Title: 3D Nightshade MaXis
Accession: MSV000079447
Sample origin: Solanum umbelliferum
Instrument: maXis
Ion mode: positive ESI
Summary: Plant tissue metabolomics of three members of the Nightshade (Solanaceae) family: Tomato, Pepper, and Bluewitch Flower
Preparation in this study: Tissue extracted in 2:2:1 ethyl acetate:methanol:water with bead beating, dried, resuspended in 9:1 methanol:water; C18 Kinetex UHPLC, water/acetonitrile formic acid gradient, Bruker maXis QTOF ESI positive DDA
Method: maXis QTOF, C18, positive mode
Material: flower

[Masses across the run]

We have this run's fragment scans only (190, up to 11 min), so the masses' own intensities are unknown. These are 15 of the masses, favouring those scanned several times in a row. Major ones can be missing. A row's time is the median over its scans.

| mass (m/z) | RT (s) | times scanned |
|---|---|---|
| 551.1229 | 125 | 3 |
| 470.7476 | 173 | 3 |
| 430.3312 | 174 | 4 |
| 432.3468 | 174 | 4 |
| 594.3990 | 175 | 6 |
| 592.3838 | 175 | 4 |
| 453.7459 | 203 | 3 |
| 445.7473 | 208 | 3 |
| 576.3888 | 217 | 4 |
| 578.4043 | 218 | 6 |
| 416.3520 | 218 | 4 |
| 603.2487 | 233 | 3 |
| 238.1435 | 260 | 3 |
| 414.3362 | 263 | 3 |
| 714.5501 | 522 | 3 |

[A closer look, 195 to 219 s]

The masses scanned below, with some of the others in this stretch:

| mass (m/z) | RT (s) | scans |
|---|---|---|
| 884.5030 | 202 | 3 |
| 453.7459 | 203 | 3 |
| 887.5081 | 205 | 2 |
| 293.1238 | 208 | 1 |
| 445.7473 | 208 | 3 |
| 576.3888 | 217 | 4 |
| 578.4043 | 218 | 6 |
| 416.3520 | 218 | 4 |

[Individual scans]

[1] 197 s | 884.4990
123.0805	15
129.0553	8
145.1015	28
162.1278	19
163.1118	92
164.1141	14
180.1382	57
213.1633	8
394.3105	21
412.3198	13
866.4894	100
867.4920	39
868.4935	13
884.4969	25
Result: Likely formula C45H73NO16 ([M+H]+, ion C45H74NO16+). (p = 0.94). Likely class: Steroids and steroid derivatives.
Annotated peaks: m/z 123.0805 C8H11O+; m/z 129.0553 C6H9O3+; m/z 145.1015 C11H13+; m/z 162.1278 C11H16N+; m/z 163.1118 C11H15O+; m/z 180.1382 C11H18NO+; m/z 213.1633 C16H21+; m/z 394.3105 C27H40NO+; m/z 412.3198 C27H42NO2+; m/z 866.4894 C45H72NO15+; m/z 884.4969 C45H74NO16+ precursor

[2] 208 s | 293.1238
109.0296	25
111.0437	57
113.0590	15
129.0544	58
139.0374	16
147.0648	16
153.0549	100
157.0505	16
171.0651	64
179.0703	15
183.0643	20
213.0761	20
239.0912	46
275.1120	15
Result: Composition C12H21O8+; not identified further. (p = 0.97).
Annotated peaks: m/z 109.0296 C6H5O2+; m/z 111.0437 C6H7O2+; m/z 113.0590 C6H9O2+; m/z 129.0544 C6H9O3+; m/z 147.0648 C6H11O4+; m/z 153.0549 C8H9O3+; m/z 157.0505 C7H9O4+; m/z 171.0651 C8H11O4+; m/z 179.0703 C10H11O3+; m/z 183.0643 C9H11O4+; m/z 213.0761 C10H13O5+; m/z 239.0912 C12H15O5+; m/z 275.1120 C12H19O7+

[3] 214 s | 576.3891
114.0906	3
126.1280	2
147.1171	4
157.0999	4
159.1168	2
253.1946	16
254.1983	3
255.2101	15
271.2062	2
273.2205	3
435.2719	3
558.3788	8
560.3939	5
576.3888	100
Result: Composition C33H54NO7+; not identified further. (p = 0.97). Likely class: Steroids and steroid derivatives.
Annotated peaks: m/z 114.0906 C6H12NO+; m/z 126.1280 C8H16N+; m/z 147.1171 C11H15+; m/z 157.0999 C12H13+; m/z 159.1168 C12H15+; m/z 253.1946 C19H25+; m/z 255.2101 C19H27+; m/z 271.2062 C19H27O+; m/z 273.2205 C19H29O+; m/z 435.2719 C25H39O6+; m/z 558.3788 C33H52NO6+; m/z 576.3888 C33H54NO7+ precursor

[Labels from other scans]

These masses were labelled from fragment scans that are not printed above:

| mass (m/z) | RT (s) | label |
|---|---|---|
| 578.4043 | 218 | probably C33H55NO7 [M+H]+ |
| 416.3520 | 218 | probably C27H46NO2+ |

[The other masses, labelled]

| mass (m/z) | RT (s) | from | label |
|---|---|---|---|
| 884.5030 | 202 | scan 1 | probably C45H73NO16 [M+H]+ |
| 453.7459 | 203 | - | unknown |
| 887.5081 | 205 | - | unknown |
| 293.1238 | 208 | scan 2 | C12H21O8+ |
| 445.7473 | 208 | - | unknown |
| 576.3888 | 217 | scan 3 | C33H54NO7+ |